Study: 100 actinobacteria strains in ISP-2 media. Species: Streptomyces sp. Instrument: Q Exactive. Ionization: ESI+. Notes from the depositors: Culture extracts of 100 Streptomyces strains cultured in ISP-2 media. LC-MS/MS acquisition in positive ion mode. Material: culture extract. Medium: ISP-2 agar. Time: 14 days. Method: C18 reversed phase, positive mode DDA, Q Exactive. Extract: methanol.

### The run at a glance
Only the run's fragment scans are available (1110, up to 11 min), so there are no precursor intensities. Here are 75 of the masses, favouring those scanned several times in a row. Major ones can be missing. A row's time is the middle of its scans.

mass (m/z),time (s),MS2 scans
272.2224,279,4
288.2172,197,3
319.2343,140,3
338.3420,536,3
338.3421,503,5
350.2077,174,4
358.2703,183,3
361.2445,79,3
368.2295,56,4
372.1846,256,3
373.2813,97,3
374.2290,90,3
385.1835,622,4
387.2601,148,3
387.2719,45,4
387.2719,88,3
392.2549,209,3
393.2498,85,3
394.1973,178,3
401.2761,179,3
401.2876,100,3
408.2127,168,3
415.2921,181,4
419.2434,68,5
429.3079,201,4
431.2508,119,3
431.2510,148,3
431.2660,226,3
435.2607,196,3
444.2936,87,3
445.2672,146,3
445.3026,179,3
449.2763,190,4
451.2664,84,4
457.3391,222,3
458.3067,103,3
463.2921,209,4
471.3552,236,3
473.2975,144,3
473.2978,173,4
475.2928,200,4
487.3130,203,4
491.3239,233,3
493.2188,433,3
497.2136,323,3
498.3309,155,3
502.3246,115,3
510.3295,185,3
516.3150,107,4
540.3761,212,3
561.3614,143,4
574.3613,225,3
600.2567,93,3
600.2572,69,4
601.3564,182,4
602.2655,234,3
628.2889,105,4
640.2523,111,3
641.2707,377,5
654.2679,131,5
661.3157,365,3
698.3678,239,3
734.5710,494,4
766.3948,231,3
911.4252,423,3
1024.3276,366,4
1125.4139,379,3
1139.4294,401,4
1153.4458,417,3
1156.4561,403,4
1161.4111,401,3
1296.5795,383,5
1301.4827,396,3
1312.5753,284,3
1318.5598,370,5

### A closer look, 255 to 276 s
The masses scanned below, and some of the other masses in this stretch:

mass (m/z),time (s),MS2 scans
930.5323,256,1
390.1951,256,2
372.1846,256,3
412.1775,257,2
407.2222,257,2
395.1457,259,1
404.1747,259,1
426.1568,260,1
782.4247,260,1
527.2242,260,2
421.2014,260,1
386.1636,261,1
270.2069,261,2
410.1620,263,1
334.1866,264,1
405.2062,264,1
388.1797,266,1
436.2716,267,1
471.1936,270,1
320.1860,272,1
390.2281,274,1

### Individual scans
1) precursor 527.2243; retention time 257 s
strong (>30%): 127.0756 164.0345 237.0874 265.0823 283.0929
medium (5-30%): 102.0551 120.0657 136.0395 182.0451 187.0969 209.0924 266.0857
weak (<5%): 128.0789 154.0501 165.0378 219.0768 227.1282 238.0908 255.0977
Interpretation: Composition C24H35N2O11+; not identified further.
Annotated peaks: 283.0929 C12H15N2O6+; 265.0823 C12H13N2O5+; 255.0977 C11H15N2O5+; 237.0874 C11H13N2O4+; 227.1282 C12H19O4+; 219.0768 C11H11N2O3+; 209.0924 C10H13N2O3+; 187.0969 C9H15O4+; 182.0451 C8H8NO4+; 164.0345 C8H6NO3+; 154.0501 C7H8NO3+; 136.0395 C7H6NO2+; 127.0756 C7H11O2+; 120.0657 C4H10NO3+; 102.0551 C4H8NO2+

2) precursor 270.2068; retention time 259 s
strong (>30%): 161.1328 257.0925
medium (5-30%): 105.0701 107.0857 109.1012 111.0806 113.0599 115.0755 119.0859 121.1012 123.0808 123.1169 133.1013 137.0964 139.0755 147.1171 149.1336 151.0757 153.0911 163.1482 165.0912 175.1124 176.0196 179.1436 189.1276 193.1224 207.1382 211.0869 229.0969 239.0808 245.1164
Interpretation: Best ion formula, uncertain: C15H28NO3+.
Annotated peaks: 207.1382 C13H19O2+; 193.1224 C12H17O2+; 189.1276 C13H17O+; 179.1436 C12H19O+ (C3H9NO2 lost); 175.1124 C12H15O+; 163.1482 C12H19+; 161.1328 C12H17+; 153.0911 C9H13O2+; 149.1336 C11H17+; 147.1171 C11H15+; 139.0755 C8H11O2+; 137.0964 C9H13O+; 133.1013 C10H13+; 123.1169 C9H15+; 123.0808 C8H11O+; 121.1012 C9H13+; 119.0859 C9H11+; 115.0755 C6H11O2+; 113.0599 C6H9O2+; 111.0806 C7H11O+; 109.1012 C8H13+; 107.0857 C8H11+; 105.0701 C8H9+

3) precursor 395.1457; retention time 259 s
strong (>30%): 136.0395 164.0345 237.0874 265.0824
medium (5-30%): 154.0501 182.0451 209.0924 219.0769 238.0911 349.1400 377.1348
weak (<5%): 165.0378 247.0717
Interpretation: Ion C18H23N2O8+, likely [M+H]+ of C18H22N2O8; structure open.
Structure candidates for C18H22N2O8 [M+H]+, most likely first: CC1OC(=O)C(C)C(O)C(C)OC(=O)C1NC(=O)c1cccc(NC=O)c1O 48%; CCC1C(=O)OC(C)C(NC(=O)c2cccc(NC=O)c2O)C(=O)OCC1O (in silico) 4%; not listed 48%
Annotated peaks: 377.1348 C18H21N2O7+ (H2O lost); 349.1400 C17H21N2O6+ (CH2O2 lost); 265.0824 C12H13N2O5+; 247.0717 C12H11N2O4+; 237.0874 C11H13N2O4+; 219.0769 C11H11N2O3+; 209.0924 C10H13N2O3+; 182.0451 C8H8NO4+; 164.0345 C8H6NO3+; 154.0501 C7H8NO3+; 136.0395 C7H6NO2+

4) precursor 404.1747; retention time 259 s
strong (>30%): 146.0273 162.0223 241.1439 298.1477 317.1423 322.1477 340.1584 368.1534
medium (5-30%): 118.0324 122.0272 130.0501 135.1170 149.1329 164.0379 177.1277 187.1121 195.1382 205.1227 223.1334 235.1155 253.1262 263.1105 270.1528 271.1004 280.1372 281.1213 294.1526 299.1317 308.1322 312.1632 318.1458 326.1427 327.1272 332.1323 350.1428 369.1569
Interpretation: Ion C18H30NO7S+, likely [M+H]+ of C18H29NO7S; structure open. Likely class: Carboxylic acids and derivatives.
Annotated peaks: 368.1534 C18H26NO5S+ (2 H2O lost); 350.1428 C18H24NO4S+ (3 H2O lost); 340.1584 C17H26NO4S+ (CH2O2 + H2O lost); 332.1323 C18H22NO3S+; 327.1272 C16H23O5S+ (C2H7NO2 lost); 326.1427 C16H24NO4S+ (C2H6O3 lost); 322.1477 C17H24NO3S+; 317.1423 C15H25O5S+ (C3H5NO2 lost); 312.1632 C16H26NO3S+ (C2H4O4 lost); 308.1322 C16H22NO3S+; 299.1317 C15H23O4S+; 298.1477 C15H24NO3S+; 294.1526 C16H24NO2S+; 281.1213 C15H21O3S+; 280.1372 C15H22NO2S+; 271.1004 C13H19O4S+; 270.1528 C14H24NO2S+; 263.1105 C15H19O2S+; 253.1262 C14H21O2S+; 241.1439 C13H21O4+; 235.1155 C14H19OS+; 223.1334 C13H19O3+; 205.1227 C13H17O2+; 195.1382 C12H19O2+; 187.1121 C13H15O+; 177.1277 C12H17O+; 164.0379 C5H10NO3S+; 162.0223 C5H8NO3S+; 149.1329 C11H17+; 146.0273 C5H8NO2S+; 135.1170 C10H15+; 130.0501 C5H8NO3+; 122.0272 C3H8NO2S+; 118.0324 C4H8NOS+

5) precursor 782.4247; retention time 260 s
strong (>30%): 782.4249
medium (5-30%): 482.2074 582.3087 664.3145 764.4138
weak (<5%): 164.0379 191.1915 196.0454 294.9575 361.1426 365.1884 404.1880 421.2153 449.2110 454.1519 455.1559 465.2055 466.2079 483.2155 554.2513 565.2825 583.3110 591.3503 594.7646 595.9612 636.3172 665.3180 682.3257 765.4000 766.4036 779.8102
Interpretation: Neutral losses: NH3 to 765.4000, H2O to 764.4138. No formula scored well. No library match.

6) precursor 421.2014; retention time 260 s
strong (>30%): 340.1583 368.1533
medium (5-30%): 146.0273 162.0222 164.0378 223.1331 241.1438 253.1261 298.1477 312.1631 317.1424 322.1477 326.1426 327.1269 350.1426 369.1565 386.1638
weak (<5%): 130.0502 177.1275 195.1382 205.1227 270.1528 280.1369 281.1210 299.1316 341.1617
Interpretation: Appears at about the same time as scan 4, and together they fit one molecule, C18H29NO7S, as [M+H]+ there and [M+NH4]+ here. That would make the ion C18H33N2O7S+.
Annotated peaks: 386.1638 C18H28NO6S+ (H2O + NH3 lost); 368.1533 C18H26NO5S+ (2 H2O + NH3 lost); 350.1426 C18H24NO4S+; 340.1583 C17H26NO4S+; 327.1269 C16H23O5S+; 326.1426 C16H24NO4S+; 322.1477 C17H24NO3S+; 317.1424 C15H25O5S+; 312.1631 C16H26NO3S+; 298.1477 C15H24NO3S+; 270.1528 C14H24NO2S+; 253.1261 C14H21O2S+; 241.1438 C13H21O4+; 223.1331 C13H19O3+; 195.1382 C12H19O2+; 164.0378 C5H10NO3S+; 162.0222 C5H8NO3S+; 146.0273 C5H8NO2S+

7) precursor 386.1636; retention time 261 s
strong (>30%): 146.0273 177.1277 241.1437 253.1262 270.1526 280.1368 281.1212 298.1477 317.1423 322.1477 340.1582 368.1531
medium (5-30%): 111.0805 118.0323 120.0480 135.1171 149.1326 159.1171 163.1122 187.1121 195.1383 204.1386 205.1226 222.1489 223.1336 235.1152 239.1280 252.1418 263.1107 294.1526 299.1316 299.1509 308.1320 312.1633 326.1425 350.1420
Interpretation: Elutes with scan 4, and together they fit one molecule, C18H29NO7S, as [M+H]+ there and [M+H-H2O]+ here. So this ion is probably C18H28NO6S+.
Annotated peaks: 368.1531 C18H26NO5S+ (H2O lost); 350.1420 C18H24NO4S+ (2 H2O lost); 340.1582 C17H26NO4S+ (CH2O2 lost); 326.1425 C16H24NO4S+ (C2H4O2 lost); 322.1477 C17H24NO3S+ (CH2O2 + H2O lost); 317.1423 C15H25O5S+ (C3H3NO lost); 312.1633 C16H26NO3S+ (C2H2O3 lost); 308.1320 C16H22NO3S+ (C2H6O3 lost); 299.1316 C15H23O4S+ (C3H5NO2 lost); 298.1477 C15H24NO3S+ (C3H4O3 lost); 294.1526 C16H24NO2S+ (C2H4O4 lost); 281.1212 C15H21O3S+; 280.1368 C15H22NO2S+; 270.1526 C14H24NO2S+; 263.1107 C15H19O2S+; 253.1262 C14H21O2S+; 252.1418 C14H22NOS+; 241.1437 C13H21O4+; 239.1280 C13H19O4+; 235.1152 C14H19OS+; 223.1336 C13H19O3+; 222.1489 C13H20NO2+; 205.1226 C13H17O2+; 204.1386 C13H18NO+; 195.1383 C12H19O2+; 187.1121 C13H15O+; 177.1277 C12H17O+; 163.1122 C11H15O+; 159.1171 C12H15+; 149.1326 C11H17+; 146.0273 C5H8NO2S+; 135.1171 C10H15+; 120.0480 C4H10NOS+; 118.0323 C4H8NOS+; 111.0805 C7H11O+

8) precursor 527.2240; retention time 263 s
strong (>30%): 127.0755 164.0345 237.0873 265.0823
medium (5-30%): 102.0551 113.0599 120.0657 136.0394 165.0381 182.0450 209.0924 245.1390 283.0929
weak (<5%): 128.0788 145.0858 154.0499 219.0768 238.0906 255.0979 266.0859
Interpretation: Composition C24H35N2O11+; not identified further.
Annotated peaks: 283.0929 C12H15N2O6+; 265.0823 C12H13N2O5+; 245.1390 C12H21O5+; 237.0873 C11H13N2O4+; 219.0768 C11H11N2O3+; 209.0924 C10H13N2O3+; 182.0450 C8H8NO4+; 164.0345 C8H6NO3+; 154.0499 C7H8NO3+; 136.0394 C7H6NO2+; 127.0755 C7H11O2+; 120.0657 C4H10NO3+; 113.0599 C6H9O2+; 102.0551 C4H8NO2+

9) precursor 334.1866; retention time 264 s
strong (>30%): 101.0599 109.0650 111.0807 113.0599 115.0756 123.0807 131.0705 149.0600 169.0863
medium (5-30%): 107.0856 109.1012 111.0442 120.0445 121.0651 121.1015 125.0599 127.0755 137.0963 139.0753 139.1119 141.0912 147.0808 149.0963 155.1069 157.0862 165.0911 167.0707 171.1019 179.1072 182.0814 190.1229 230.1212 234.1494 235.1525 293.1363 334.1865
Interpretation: Best ion formula, uncertain: C15H28NO7+.
Annotated peaks: 334.1865 precursor; 234.1494 C14H20NO2+; 190.1229 C12H16NO+; 182.0814 C9H12NO3+; 179.1072 C11H15O2+; 171.1019 C9H15O3+; 169.0863 C9H13O3+; 167.0707 C9H11O3+; 165.0911 C10H13O2+; 157.0862 C8H13O3+; 155.1069 C9H15O2+; 149.0963 C10H13O+; 149.0600 C9H9O2+; 147.0808 C10H11O+; 141.0912 C8H13O2+; 139.1119 C9H15O+; 139.0753 C8H11O2+; 137.0963 C9H13O+; 131.0705 C6H11O3+; 127.0755 C7H11O2+; 125.0599 C7H9O2+; 123.0807 C8H11O+; 121.1015 C9H13+; 121.0651 C8H9O+; 115.0756 C6H11O2+; 113.0599 C6H9O2+; 111.0807 C7H11O+; 111.0442 C6H7O2+; 109.1012 C8H13+; 109.0650 C7H9O+; 107.0856 C8H11+; 101.0599 C5H9O2+

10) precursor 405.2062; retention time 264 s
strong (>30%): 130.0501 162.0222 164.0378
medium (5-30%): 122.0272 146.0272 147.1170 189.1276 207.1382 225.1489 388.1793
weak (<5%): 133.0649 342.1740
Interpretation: Ion C18H33N2O6S+, likely [M+NH4]+ of C18H29NO6S; structure open.
Annotated peaks: 388.1793 C18H30NO6S+ (NH3 lost); 225.1489 C13H21O3+; 207.1382 C13H19O2+; 189.1276 C13H17O+; 164.0378 C5H10NO3S+; 162.0222 C5H8NO3S+; 147.1170 C11H15+; 146.0272 C5H8NO2S+; 133.0649 C9H9O+; 130.0501 C5H8NO3+; 122.0272 C3H8NO2S+

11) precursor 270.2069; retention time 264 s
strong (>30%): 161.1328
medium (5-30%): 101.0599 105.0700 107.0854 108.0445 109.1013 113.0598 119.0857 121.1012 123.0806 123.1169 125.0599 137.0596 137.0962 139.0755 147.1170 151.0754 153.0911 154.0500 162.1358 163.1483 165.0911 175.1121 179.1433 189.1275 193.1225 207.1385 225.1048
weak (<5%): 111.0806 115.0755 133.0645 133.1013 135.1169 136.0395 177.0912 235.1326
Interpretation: Ion C15H28NO3+, likely [M+NH4]+ of C15H24O3; structure open.
Annotated peaks: 207.1385 C13H19O2+; 193.1225 C12H17O2+; 189.1275 C13H17O+; 179.1433 C12H19O+ (C3H9NO2 lost); 175.1121 C12H15O+; 163.1483 C12H19+; 161.1328 C12H17+; 153.0911 C9H13O2+; 147.1170 C11H15+; 139.0755 C8H11O2+; 137.0962 C9H13O+; 137.0596 C8H9O2+; 135.1169 C10H15+; 133.1013 C10H13+; 133.0645 C9H9O+; 125.0599 C7H9O2+; 123.1169 C9H15+; 123.0806 C8H11O+; 121.1012 C9H13+; 119.0857 C9H11+; 115.0755 C6H11O2+; 113.0598 C6H9O2+; 111.0806 C7H11O+; 109.1013 C8H13+; 107.0854 C8H11+; 105.0700 C8H9+; 101.0599 C5H9O2+

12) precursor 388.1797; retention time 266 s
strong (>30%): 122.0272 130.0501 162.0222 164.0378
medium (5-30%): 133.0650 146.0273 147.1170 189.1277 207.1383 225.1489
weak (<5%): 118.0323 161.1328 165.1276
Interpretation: Comes out with scan 10, and the two masses fit one molecule, C18H29NO6S, as [M+NH4]+ there and [M+H]+ here. So this ion is probably C18H30NO6S+.
Annotated peaks: 225.1489 C13H21O3+; 207.1383 C13H19O2+; 189.1277 C13H17O+; 164.0378 C5H10NO3S+; 162.0222 C5H8NO3S+; 161.1328 C12H17+; 147.1170 C11H15+; 146.0273 C5H8NO2S+; 133.0650 C9H9O+; 130.0501 C5H8NO3+; 122.0272 C3H8NO2S+

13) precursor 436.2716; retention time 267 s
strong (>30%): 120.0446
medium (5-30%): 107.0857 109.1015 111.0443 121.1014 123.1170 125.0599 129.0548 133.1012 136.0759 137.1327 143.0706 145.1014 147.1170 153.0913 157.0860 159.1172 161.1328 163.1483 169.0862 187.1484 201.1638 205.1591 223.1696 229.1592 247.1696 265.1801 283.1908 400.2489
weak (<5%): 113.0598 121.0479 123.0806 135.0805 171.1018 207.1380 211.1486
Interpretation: By mass alone: 169.0862 C9H13O3+, 163.1483 C12H19+, 161.1328 C12H17+, 159.1172 C12H15+, 157.0860 C8H13O3+, 153.0913 C9H13O2+, 147.1170 C11H15+, 145.1014 C11H13+, 143.0706 C7H11O3+, 137.1327 C10H17+, 136.0759 C8H10NO+, 133.1012 C10H13+, 129.0548 C6H9O3+, 125.0599 C7H9O2+, 123.1170 C9H15+, 121.1014 C9H13+, 111.0443 C6H7O2+, 109.1015 C8H13+, 107.0857 C8H11+. Often a marker: 136.0759 (tyrosine immonium); isomers are possible. No formula scored well. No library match.

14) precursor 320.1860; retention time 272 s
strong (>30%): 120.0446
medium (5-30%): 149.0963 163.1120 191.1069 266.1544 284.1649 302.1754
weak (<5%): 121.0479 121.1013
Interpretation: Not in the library, but it fragments like 9-(4-Aminophenyl)-3,7-dihydroxy-2,4,6-trimethyl-9-oxo-nonanoic acid (CC(CC(C)C(O)C(C)C(=O)O)C(O)CC(=O)c1ccc(N)cc1) offset by -18.0106 = -H2O. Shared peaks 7, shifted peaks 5. Ion formula C18H26NO4+. The scaffold is a hypothesis.
Annotated peaks: 302.1754 C18H24NO3+ (H2O lost); 284.1649 C18H22NO2+ (2 H2O lost); 266.1544 C18H20NO+ (3 H2O lost); 191.1069 C12H15O2+; 163.1120 C11H15O+; 149.0963 C10H13O+; 121.1013 C9H13+; 120.0446 C7H6NO+

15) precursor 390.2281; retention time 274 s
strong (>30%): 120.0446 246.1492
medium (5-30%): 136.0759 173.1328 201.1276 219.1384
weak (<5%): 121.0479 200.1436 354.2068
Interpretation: Composition C22H32NO5+; not identified further.
Annotated peaks: 246.1492 C15H20NO2+; 219.1384 C14H19O2+; 201.1276 C14H17O+; 200.1436 C14H18N+; 173.1328 C13H17+; 136.0759 C8H10NO+; 120.0446 C7H6NO+

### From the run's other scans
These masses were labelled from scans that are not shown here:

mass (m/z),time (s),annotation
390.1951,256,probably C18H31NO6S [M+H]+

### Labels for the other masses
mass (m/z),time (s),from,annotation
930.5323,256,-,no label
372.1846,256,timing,probably [M+H-H2O]+ of the molecule that gives 390.1951 (C18H31NO6S)
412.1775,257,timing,probably [M+Na]+ of the molecule that gives 390.1951 (C18H31NO6S)
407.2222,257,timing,probably [M+NH4]+ of the molecule that gives 390.1951 (C18H31NO6S)
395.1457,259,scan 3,probably C18H22N2O8 [M+H]+
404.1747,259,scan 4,probably C18H29NO7S [M+H]+
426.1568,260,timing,probably [M+Na]+ of the molecule that gives 404.1747 (C18H29NO7S)
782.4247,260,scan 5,no label
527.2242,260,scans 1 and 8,C24H35N2O11+
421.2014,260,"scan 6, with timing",probably [M+NH4]+ of the molecule that gives 404.1747 (C18H29NO7S)
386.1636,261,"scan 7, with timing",probably [M+H-H2O]+ of the molecule that gives 404.1747 (C18H29NO7S)
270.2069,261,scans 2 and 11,probably C15H24O3 [M+NH4]+
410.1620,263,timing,probably [M+Na]+ of the molecule that gives 405.2062 (C18H29NO6S)
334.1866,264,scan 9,tentatively C15H28NO7+
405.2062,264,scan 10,probably C18H29NO6S [M+NH4]+
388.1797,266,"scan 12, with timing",probably [M+H]+ of the molecule that gives 405.2062 (C18H29NO6S)
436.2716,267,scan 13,no label
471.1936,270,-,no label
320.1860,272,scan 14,C18H26NO4+
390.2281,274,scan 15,C22H32NO5+

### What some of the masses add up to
- At 256 s, 4 masses probably come from one molecule, C18H31NO6S: 390.1951 [M+H]+, 412.1775 [M+Na]+, 407.2222 [M+NH4]+ and 372.1846 [M+H-H2O]+.
- At 259 s, 4 masses probably come from one molecule, C18H29NO7S: 404.1747 [M+H]+, 426.1568 [M+Na]+, 421.2014 [M+NH4]+ and 386.1636 [M+H-H2O]+.
- At 264 s, 3 masses probably come from one molecule, C18H29NO6S: 405.2062 [M+NH4]+, 388.1797 [M+H]+ and 410.1620 [M+Na]+.